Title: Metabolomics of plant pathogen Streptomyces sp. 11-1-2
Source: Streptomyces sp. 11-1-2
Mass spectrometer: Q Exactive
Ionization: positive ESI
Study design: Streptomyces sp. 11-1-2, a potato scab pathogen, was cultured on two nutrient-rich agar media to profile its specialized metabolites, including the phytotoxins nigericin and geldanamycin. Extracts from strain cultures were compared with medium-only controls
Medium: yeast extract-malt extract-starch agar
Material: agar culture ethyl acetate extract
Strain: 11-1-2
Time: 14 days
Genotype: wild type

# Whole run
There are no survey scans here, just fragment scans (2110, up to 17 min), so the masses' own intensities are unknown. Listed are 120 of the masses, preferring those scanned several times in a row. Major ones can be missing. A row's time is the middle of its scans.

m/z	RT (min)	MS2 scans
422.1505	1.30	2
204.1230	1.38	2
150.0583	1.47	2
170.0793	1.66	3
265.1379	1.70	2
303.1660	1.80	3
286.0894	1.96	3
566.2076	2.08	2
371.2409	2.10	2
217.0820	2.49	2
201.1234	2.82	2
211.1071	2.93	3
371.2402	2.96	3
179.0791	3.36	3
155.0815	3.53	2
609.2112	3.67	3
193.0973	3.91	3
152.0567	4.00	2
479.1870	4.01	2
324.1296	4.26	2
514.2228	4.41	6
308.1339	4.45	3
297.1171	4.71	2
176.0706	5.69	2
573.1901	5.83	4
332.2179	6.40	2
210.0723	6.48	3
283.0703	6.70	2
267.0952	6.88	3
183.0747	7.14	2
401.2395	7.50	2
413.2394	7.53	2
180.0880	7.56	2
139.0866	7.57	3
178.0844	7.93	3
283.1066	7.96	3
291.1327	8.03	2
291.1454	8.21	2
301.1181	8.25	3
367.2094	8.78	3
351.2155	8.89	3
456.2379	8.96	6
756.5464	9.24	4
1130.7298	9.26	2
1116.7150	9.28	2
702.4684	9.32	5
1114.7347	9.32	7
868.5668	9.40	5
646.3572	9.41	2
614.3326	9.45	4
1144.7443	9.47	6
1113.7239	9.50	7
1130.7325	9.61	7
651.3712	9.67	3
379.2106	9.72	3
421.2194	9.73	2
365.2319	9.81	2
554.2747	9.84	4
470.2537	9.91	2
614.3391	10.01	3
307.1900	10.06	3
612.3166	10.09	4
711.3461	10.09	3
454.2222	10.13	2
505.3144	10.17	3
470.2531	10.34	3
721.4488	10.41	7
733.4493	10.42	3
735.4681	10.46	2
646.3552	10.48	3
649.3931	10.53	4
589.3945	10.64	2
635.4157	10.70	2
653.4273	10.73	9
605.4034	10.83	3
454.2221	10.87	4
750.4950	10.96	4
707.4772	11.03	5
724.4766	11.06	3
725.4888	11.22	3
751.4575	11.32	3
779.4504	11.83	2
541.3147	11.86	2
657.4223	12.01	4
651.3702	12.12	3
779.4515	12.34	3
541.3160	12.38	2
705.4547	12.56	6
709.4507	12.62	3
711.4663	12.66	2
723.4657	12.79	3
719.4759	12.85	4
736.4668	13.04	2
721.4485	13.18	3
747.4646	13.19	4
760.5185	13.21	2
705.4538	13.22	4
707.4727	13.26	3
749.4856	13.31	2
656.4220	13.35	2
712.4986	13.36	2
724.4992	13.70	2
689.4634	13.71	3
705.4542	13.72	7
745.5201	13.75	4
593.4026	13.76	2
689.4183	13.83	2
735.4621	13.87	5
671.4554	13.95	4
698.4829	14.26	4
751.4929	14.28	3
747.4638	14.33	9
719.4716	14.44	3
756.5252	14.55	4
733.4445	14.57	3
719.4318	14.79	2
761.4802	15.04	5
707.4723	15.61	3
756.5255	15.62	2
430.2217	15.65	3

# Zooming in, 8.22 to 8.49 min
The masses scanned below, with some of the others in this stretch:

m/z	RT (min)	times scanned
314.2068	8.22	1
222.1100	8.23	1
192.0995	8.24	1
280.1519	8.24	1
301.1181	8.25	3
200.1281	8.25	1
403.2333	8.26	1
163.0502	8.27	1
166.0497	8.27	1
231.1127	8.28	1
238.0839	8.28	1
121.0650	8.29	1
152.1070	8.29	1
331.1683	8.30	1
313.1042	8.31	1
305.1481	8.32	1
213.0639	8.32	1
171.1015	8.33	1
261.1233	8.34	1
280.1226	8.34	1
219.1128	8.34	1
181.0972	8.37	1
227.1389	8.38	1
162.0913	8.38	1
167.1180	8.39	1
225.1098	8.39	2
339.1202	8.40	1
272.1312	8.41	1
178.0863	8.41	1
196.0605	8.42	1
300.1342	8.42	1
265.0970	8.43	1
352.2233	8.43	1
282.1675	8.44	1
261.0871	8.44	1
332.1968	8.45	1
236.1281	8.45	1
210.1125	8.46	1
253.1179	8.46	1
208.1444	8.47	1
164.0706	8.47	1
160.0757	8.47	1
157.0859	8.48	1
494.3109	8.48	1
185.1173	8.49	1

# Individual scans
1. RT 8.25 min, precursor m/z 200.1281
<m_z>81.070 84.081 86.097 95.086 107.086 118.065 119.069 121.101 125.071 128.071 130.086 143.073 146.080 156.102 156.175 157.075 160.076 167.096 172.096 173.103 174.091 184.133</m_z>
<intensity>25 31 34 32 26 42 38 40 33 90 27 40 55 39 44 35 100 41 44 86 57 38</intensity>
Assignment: Ion C10H18NO3+, likely [M+H]+ of C10H17NO3; structure open.

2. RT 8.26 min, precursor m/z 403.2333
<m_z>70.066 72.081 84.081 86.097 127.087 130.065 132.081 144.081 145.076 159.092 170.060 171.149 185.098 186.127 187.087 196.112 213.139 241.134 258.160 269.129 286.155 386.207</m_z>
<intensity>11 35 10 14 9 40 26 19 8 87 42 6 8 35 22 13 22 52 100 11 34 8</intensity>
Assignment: [M+H]+ of C21H30N4O4; probably CC(C)C(NC(=O)C(NC(=O)C(N)Cc1c[nH]c2ccccc12)C(C)C)C(=O)O or a near isomer. Estimated probability 0.70.
Peak formulas, by exact mass: 286.155 = C16H20N3O2+; 269.129 = C16H17N2O2+; 258.160 = C15H20N3O+; 241.134 = C15H17N2O+; 213.139 = C14H17N2+; 196.112 = C14H14N+; 187.087 = C11H11N2O+; 186.127 = C13H16N+; 171.149 = C9H19N2O+; 170.060 = C11H8NO+; 159.092 = C10H11N2+; 145.076 = C9H9N2+; 144.081 = C10H10N+; 132.081 = C9H10N+; 130.065 = C9H8N+; 127.087 = C6H11N2O+; 86.097 = C5H12N+; 84.081 = C5H10N+; 72.081 = C4H10N+; 70.066 = C4H8N+

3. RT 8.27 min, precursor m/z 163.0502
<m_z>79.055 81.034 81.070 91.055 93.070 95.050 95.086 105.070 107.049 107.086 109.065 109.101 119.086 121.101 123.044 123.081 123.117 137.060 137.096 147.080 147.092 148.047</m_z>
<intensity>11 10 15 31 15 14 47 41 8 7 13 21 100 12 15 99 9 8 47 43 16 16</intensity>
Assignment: By mass alone: 107.049 C7H7O+, 95.050 C6H7O+, 91.055 C7H7+, 81.034 C5H5O+, 79.055 C6H7+.

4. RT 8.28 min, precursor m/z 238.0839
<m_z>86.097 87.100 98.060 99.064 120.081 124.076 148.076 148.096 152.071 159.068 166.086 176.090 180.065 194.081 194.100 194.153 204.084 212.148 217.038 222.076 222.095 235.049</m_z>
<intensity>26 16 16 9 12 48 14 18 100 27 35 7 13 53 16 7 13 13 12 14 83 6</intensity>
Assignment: Appears at about the same time as scan 1, and together they fit one molecule, C10H17NO3, as [M+H]+ there and [M+K]+ here. The ion is then C10H17KNO3+.

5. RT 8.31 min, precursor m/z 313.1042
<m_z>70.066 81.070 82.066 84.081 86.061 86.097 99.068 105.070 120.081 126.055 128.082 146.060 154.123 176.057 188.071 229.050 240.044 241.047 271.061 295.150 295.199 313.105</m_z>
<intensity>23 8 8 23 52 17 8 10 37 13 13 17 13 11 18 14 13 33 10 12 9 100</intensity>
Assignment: Best ion formula, uncertain: C14H13N6O3+. This spectrum alone may not be enough to confirm it. Estimated probability 0.60.
Peak formulas, by exact mass: 313.105 = C14H13N6O3+ (precursor); 188.071 = C11H10NO2+; 176.057 = C7H6N5O+; 146.060 = C9H8NO+; 126.055 = C6H8NO2+; 120.081 = C8H10N+; 105.070 = C8H9+; 86.061 = C4H8NO+; 82.066 = C5H8N+; 81.070 = C6H9+; 70.066 = C4H8N+
Possible structures for C14H12N6O3 [M+H]+ (probability): Pteroic acid, Nc1nc(O)c2nc(CNc3ccc(C(=O)O)cc3)cnc2n1 (0.49); other (0.51)

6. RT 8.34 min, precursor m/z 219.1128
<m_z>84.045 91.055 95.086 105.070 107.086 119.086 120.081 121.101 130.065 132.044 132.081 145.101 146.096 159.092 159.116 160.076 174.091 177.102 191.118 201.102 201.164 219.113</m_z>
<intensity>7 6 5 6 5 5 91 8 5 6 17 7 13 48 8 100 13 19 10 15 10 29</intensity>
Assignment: Ion formula C12H15N2O2+; adduct and structure open. Estimated probability 1.00.
Peak formulas, by exact mass: 219.113 = C12H15N2O2+ (precursor); 201.102 = C12H13N2O+ (H2O lost); 191.118 = C11H15N2O+ (CO lost); 177.102 = C10H13N2O+ (C2H2O lost); 174.091 = C11H12NO+ (CH3NO lost); 160.076 = C10H10NO+ (C2H5NO lost); 159.092 = C10H11N2+ (C2H4O2 lost); 146.096 = C10H12N+ (C2H3NO2 lost); 145.101 = C11H13+ (CH2N2O2 lost); 132.081 = C9H10N+ (C3H5NO2 lost); 132.044 = C8H6NO+ (C4H9NO lost); 130.065 = C9H8N+ (C3H7NO2 lost); 121.101 = C9H13+ (C3H2N2O2 lost); 120.081 = C8H10N+ (C4H5NO2 lost); 119.086 = C9H11+; 107.086 = C8H11+; 105.070 = C8H9+; 95.086 = C7H11+; 91.055 = C7H7+; 84.045 = C4H6NO+

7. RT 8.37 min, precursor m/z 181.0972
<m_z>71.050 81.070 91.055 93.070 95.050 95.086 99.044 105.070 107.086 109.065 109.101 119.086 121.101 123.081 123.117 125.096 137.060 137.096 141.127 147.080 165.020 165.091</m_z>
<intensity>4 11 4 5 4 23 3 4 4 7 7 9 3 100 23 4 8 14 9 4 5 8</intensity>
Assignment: Best ion formula, uncertain: C9H13N2O2+. Estimated probability 0.59.
Peak formulas, by exact mass: 137.060 = C8H9O2+ (CH4N2 lost); 125.096 = C8H13O+ (CN2O lost); 123.081 = C8H11O+ (CH2N2O lost); 109.101 = C8H13+ (CN2O2 lost); 109.065 = C7H9O+ (C2H4N2O lost); 107.086 = C8H11+ (CH2N2O2 lost); 95.086 = C7H11+ (C2H2N2O2 lost); 93.070 = C7H9+ (C2H4N2O2 lost); 81.070 = C6H9+; 71.050 = C4H7O+

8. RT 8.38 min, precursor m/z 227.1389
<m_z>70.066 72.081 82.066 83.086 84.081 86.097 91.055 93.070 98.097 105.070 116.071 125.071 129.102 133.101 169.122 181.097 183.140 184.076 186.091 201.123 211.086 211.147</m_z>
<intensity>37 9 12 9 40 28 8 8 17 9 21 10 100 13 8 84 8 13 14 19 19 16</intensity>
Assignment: Ion C11H19N2O3+, likely [M+H]+ of C11H18N2O3; structure open. Estimated probability 0.79.
Peak formulas, by exact mass: 201.123 = C9H17N2O3+ (C2H2 lost); 181.097 = C9H13N2O2+ (C2H6O lost); 169.122 = C10H17O2+ (CH2N2O lost); 133.101 = C10H13+ (CH6N2O3 lost); 129.102 = C6H13N2O+ (C5H6O2 lost); 125.071 = C6H9N2O+; 116.071 = C5H10NO2+; 105.070 = C8H9+; 98.097 = C6H12N+; 93.070 = C7H9+; 91.055 = C7H7+; 86.097 = C5H12N+; 84.081 = C5H10N+; 83.086 = C6H11+; 82.066 = C5H8N+; 72.081 = C4H10N+; 70.066 = C4H8N+

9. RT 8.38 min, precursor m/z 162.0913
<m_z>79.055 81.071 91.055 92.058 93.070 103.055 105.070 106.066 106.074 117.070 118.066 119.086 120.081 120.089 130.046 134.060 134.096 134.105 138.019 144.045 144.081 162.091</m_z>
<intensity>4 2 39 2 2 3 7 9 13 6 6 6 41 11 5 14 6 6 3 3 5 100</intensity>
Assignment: Ion formula C10H12NO+; adduct and structure open. Estimated probability 1.00.
Peak formulas, by exact mass: 162.091 = C10H12NO+ (precursor); 144.081 = C10H10N+ (H2O lost); 134.096 = C9H12N+ (CO lost); 134.060 = C8H8NO+ (C2H4 lost); 120.081 = C8H10N+ (C2H2O lost); 119.086 = C9H11+ (HNCO lost); 118.066 = C8H8N+ (C2H4O lost); 117.070 = C9H9+ (CH3NO lost); 106.066 = C7H8N+ (C3H4O lost); 105.070 = C8H9+ (C2H3NO lost); 103.055 = C8H7+ (C2H5NO lost); 93.070 = C7H9+ (C3H3NO lost); 91.055 = C7H7+ (C3H5NO lost); 81.071 = C6H9+ (C4H3NO lost); 79.055 = C6H7+ (C4H5NO lost)

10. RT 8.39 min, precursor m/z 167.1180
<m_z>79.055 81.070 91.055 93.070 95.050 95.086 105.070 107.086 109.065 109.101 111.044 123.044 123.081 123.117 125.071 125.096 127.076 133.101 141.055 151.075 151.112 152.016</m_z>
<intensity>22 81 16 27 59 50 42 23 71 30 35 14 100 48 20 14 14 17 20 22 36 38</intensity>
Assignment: Ion formula C9H15N2O+; adduct and structure open. This scan alone may not settle the call. Estimated probability 0.97.
Peak formulas, by exact mass: 125.096 = C8H13O+ (CH2N2 lost); 125.071 = C6H9N2O+ (C3H6 lost); 123.081 = C8H11O+ (CH4N2 lost); 109.101 = C8H13+ (CH2N2O lost); 109.065 = C7H9O+ (C2H6N2 lost); 107.086 = C8H11+ (CH4N2O lost); 105.070 = C8H9+ (CH6N2O lost); 95.086 = C7H11+ (C2H4N2O lost); 95.050 = C6H7O+ (C3H8N2 lost); 93.070 = C7H9+ (C2H6N2O lost); 91.055 = C7H7+ (C2H8N2O lost); 81.070 = C6H9+ (C3H6N2O lost); 79.055 = C6H7+ (C3H8N2O lost)

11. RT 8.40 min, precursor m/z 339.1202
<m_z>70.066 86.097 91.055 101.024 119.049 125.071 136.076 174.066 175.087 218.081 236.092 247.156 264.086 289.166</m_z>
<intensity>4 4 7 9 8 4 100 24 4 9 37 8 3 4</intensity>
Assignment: Best ion formula, uncertain: C15H19N2O7+. Estimated probability 0.69.
Peak formulas, by exact mass: 236.092 = C12H14NO4+; 218.081 = C12H12NO3+; 136.076 = C8H10NO+; 125.071 = C6H9N2O+; 119.049 = C8H7O+; 101.024 = C4H5O3+; 91.055 = C7H7+; 86.097 = C5H12N+; 70.066 = C4H8N+

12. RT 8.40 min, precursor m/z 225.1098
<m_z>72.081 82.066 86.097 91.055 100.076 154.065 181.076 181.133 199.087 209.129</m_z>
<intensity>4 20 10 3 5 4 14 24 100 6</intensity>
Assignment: By mass alone: 100.076 C5H10NO+, 86.097 C5H12N+, 82.066 C5H8N+.

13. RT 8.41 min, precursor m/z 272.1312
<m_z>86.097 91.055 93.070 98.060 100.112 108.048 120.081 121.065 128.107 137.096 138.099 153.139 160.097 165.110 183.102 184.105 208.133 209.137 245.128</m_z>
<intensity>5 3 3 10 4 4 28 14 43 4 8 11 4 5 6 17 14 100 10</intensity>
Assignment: Formula candidates: C13H22NO3S+ 0.66. The first would be C13H21NO3S as [M+H]+. Under C13H22NO3S+: assigned product ions: 208.133 C12H18NO2+, 183.102 C10H15O3+, 160.097 C7H14NO3+, 137.096 C9H13O+, 128.107 C7H14NO+, 121.065 C8H9O+, 120.081 C8H10N+, 108.048 C3H10NOS+, 100.112 C6H14N+, 98.060 C5H8NO+, 86.097 C5H12N+.

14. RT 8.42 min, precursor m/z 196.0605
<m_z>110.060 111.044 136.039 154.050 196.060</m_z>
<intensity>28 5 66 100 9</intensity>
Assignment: Ion C9H10NO4+, likely [M+H]+ of C9H9NO4; structure open. Estimated probability 0.99.
Peak formulas, by exact mass: 196.060 = C9H10NO4+ (precursor); 154.050 = C7H8NO3+ (C2H2O lost); 136.039 = C7H6NO2+ (C2H4O2 lost); 111.044 = C6H7O2+ (C3H3NO2 lost); 110.060 = C6H8NO+ (C3H2O3 lost)
Possible structures for C9H9NO4 [M+H]+ (probability): 3-Acetamido-4-hydroxybenzoic acid, CC(=O)Nc1cc(C(=O)O)ccc1O (0.33); 4-acetamido-3-hydroxybenzoic acid, CC(=O)Nc1ccc(C(=O)O)cc1O (0.04); other (0.63)

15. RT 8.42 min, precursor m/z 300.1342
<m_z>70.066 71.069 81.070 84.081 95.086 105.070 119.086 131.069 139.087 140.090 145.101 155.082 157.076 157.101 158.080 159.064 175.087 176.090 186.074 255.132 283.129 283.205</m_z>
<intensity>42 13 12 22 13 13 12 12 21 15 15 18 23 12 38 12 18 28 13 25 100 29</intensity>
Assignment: By mass alone: 157.101 C12H13+, 157.076 C10H9N2+, 155.082 C7H11N2O2+, 145.101 C11H13+, 139.087 C7H11N2O+, 119.086 C9H11+, 105.070 C8H9+, 95.086 C7H11+, 84.081 C5H10N+, 81.070 C6H9+.

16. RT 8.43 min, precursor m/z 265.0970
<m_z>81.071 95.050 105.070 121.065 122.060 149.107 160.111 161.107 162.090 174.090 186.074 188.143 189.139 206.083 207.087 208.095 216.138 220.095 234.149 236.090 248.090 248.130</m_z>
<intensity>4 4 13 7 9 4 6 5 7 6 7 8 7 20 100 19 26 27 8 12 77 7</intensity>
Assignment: Ion formula C16H13N2O2+; adduct and structure open. This scan alone may not settle the call. Much of the strong signal is not assigned to this ion.

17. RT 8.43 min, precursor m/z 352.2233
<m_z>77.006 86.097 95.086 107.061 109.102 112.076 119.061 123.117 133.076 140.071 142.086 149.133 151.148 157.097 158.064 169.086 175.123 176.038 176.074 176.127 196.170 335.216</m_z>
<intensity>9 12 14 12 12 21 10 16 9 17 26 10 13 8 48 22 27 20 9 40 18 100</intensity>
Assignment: Best ion formula, uncertain: C18H30N3O4+. This spectrum alone may not be enough to confirm it. Estimated probability 0.61.
Peak formulas, by exact mass: 196.170 = C12H22NO+; 175.123 = C11H15N2+; 169.086 = C9H13O3+; 157.097 = C7H13N2O2+; 151.148 = C11H19+; 149.133 = C11H17+; 142.086 = C7H12NO2+; 140.071 = C7H10NO2+; 133.076 = C8H9N2+; 123.117 = C9H15+; 119.061 = C7H7N2+; 112.076 = C6H10NO+; 109.102 = C8H13+; 107.061 = C6H7N2+; 95.086 = C7H11+; 86.097 = C5H12N+
Possible structures for C18H29N3O4 [M+H]+ (probability): CC(=O)NCCCCNCCCNC(=O)CCc1ccc(O)c(O)c1 (in silico) (0.08); CC(=O)NCCCNCCCCNC(=O)CCc1ccc(O)c(O)c1 (in silico) (0.03); other (0.89)

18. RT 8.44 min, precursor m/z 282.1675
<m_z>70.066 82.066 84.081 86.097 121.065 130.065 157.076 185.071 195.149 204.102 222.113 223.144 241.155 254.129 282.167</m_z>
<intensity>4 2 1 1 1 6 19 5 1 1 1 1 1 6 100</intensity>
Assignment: By mass alone: 157.076 C10H9N2+, 82.066 C5H8N+.

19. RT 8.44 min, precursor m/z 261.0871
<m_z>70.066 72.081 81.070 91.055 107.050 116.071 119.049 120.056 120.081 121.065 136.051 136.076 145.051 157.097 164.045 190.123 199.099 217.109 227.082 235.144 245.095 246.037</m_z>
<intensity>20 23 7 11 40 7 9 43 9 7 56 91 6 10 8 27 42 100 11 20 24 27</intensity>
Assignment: Best ion formula, uncertain: C13H13N2O4+. This spectrum alone may not be enough to confirm it.

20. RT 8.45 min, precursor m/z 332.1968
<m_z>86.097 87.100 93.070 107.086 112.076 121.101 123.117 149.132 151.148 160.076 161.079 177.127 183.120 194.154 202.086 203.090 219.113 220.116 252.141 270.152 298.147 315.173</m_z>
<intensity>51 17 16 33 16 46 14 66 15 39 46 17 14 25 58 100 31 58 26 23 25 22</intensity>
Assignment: Ion C18H26N3O3+, likely [M+H]+ of C18H25N3O3; structure open. Estimated probability 0.83. Class: Carboxylic acids and derivatives.
Peak formulas, by exact mass: 219.113 = C12H15N2O2+; 202.086 = C12H12NO2+; 194.154 = C12H20NO+; 177.127 = C12H17O+; 160.076 = C10H10NO+; 151.148 = C11H19+; 149.132 = C11H17+; 123.117 = C9H15+; 121.101 = C9H13+; 112.076 = C6H10NO+; 107.086 = C8H11+; 93.070 = C7H9+; 86.097 = C5H12N+
Possible structures for C18H25N3O3 [M+H]+ (probability): COC(=O)C(Cc1c[nH]c2ccccc12)NC(=O)C(N)CC(C)C (0.38); other (0.62)

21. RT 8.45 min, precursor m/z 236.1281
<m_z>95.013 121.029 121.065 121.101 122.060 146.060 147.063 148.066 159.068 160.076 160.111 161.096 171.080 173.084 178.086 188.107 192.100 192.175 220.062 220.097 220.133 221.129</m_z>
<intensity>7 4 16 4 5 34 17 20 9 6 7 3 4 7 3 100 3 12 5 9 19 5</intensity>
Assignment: Best ion formula, uncertain: C13H18NO3+. Estimated probability 0.84.
Peak formulas, by exact mass: 220.097 = C12H14NO3+ (CH4 lost); 188.107 = C12H14NO+ (CH4O2 lost); 171.080 = C12H11O+; 160.076 = C10H10NO+ (C3H8O2 lost); 146.060 = C9H8NO+ (C4H10O2 lost); 122.060 = C7H8NO+; 121.065 = C8H9O+; 95.013 = C5H3O2+

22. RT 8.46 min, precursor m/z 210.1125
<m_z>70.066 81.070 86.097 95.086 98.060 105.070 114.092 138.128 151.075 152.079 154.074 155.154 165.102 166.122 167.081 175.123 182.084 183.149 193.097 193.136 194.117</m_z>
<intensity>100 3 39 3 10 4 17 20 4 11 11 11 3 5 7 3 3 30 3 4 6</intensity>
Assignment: Ion formula C11H16NO3+; adduct and structure open. Estimated probability 0.96.
Peak formulas, by exact mass: 166.122 = C10H16NO+ (CO2 lost); 151.075 = C9H11O2+ (C2H5NO lost); 138.128 = C9H16N+ (C2O3 lost); 114.092 = C6H12NO+ (C5H4O2 lost); 98.060 = C5H8NO+; 86.097 = C5H12N+; 70.066 = C4H8N+

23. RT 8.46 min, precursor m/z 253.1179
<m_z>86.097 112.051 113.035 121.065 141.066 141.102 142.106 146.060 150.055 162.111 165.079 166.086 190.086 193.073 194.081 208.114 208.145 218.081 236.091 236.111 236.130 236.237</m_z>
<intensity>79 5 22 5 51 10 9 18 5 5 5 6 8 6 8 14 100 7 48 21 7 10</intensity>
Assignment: Best ion formula, uncertain: C12H17N2O4+. This ion alone may not settle the call. Estimated probability 0.62.
Peak formulas, by exact mass: 236.091 = C12H14NO4+ (NH3 lost); 218.081 = C12H12NO3+ (H2O + NH3 lost); 194.081 = C10H12NO3+ (C2H5NO lost); 190.086 = C11H12NO2+ (CH5NO2 lost); 166.086 = C9H12NO2+ (C3H5NO2 lost); 150.055 = C8H8NO2+; 146.060 = C9H8NO+; 141.102 = C7H13N2O+; 141.066 = C6H9N2O2+; 121.065 = C8H9O+; 113.035 = C4H5N2O2+; 86.097 = C5H12N+

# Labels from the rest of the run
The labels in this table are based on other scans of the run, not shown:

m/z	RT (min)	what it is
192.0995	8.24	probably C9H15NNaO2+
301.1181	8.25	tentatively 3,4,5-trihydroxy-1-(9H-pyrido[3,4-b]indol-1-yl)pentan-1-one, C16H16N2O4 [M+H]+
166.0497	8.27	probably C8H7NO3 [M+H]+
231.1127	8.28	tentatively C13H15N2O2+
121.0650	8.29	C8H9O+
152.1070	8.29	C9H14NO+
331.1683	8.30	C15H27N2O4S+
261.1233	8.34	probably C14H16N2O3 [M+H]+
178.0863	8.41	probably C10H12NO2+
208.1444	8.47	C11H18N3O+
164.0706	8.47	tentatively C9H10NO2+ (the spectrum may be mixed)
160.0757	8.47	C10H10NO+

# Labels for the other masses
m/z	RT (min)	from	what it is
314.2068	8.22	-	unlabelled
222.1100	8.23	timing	probably [M+Na]+ of the molecule that gives 200.1281 (C10H17NO3)
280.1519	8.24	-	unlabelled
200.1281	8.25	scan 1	probably C10H17NO3 [M+H]+
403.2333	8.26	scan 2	likely CC(C)C(NC(=O)C(NC(=O)C(N)Cc1c[nH]c2ccccc12)C(C)C)C(=O)O or an isomer, C21H30N4O4 [M+H]+
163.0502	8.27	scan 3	unlabelled
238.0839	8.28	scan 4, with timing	probably [M+K]+ of the molecule that gives 200.1281 (C10H17NO3)
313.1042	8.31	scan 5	tentatively C14H13N6O3+
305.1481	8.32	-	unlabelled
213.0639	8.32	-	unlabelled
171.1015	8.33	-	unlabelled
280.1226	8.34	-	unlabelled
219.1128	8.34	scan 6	C12H15N2O2+
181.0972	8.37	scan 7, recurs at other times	tentatively C9H13N2O2+ (perhaps background, or a peak's tail)
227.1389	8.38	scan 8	probably C11H18N2O3 [M+H]+
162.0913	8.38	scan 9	C10H12NO+
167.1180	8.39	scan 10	probably C9H15N2O+
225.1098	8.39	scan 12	unlabelled
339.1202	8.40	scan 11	tentatively C15H19N2O7+
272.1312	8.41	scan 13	unlabelled
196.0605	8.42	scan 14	probably C9H9NO4 [M+H]+
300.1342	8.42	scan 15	unlabelled
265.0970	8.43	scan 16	probably C16H13N2O2+ (the spectrum may be mixed)
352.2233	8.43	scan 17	tentatively C18H30N3O4+
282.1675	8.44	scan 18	unlabelled
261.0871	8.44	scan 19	tentatively C13H13N2O4+
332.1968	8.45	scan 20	probably C18H25N3O3 [M+H]+
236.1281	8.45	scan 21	tentatively C13H18NO3+
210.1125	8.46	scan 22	C11H16NO3+
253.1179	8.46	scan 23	tentatively C12H17N2O4+
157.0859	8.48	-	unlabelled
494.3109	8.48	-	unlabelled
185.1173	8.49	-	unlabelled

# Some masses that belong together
- At 8.25 min, 3 masses probably come from one molecule, C10H17NO3: 200.1281 [M+H]+, 222.1100 [M+Na]+ and 238.0839 [M+K]+.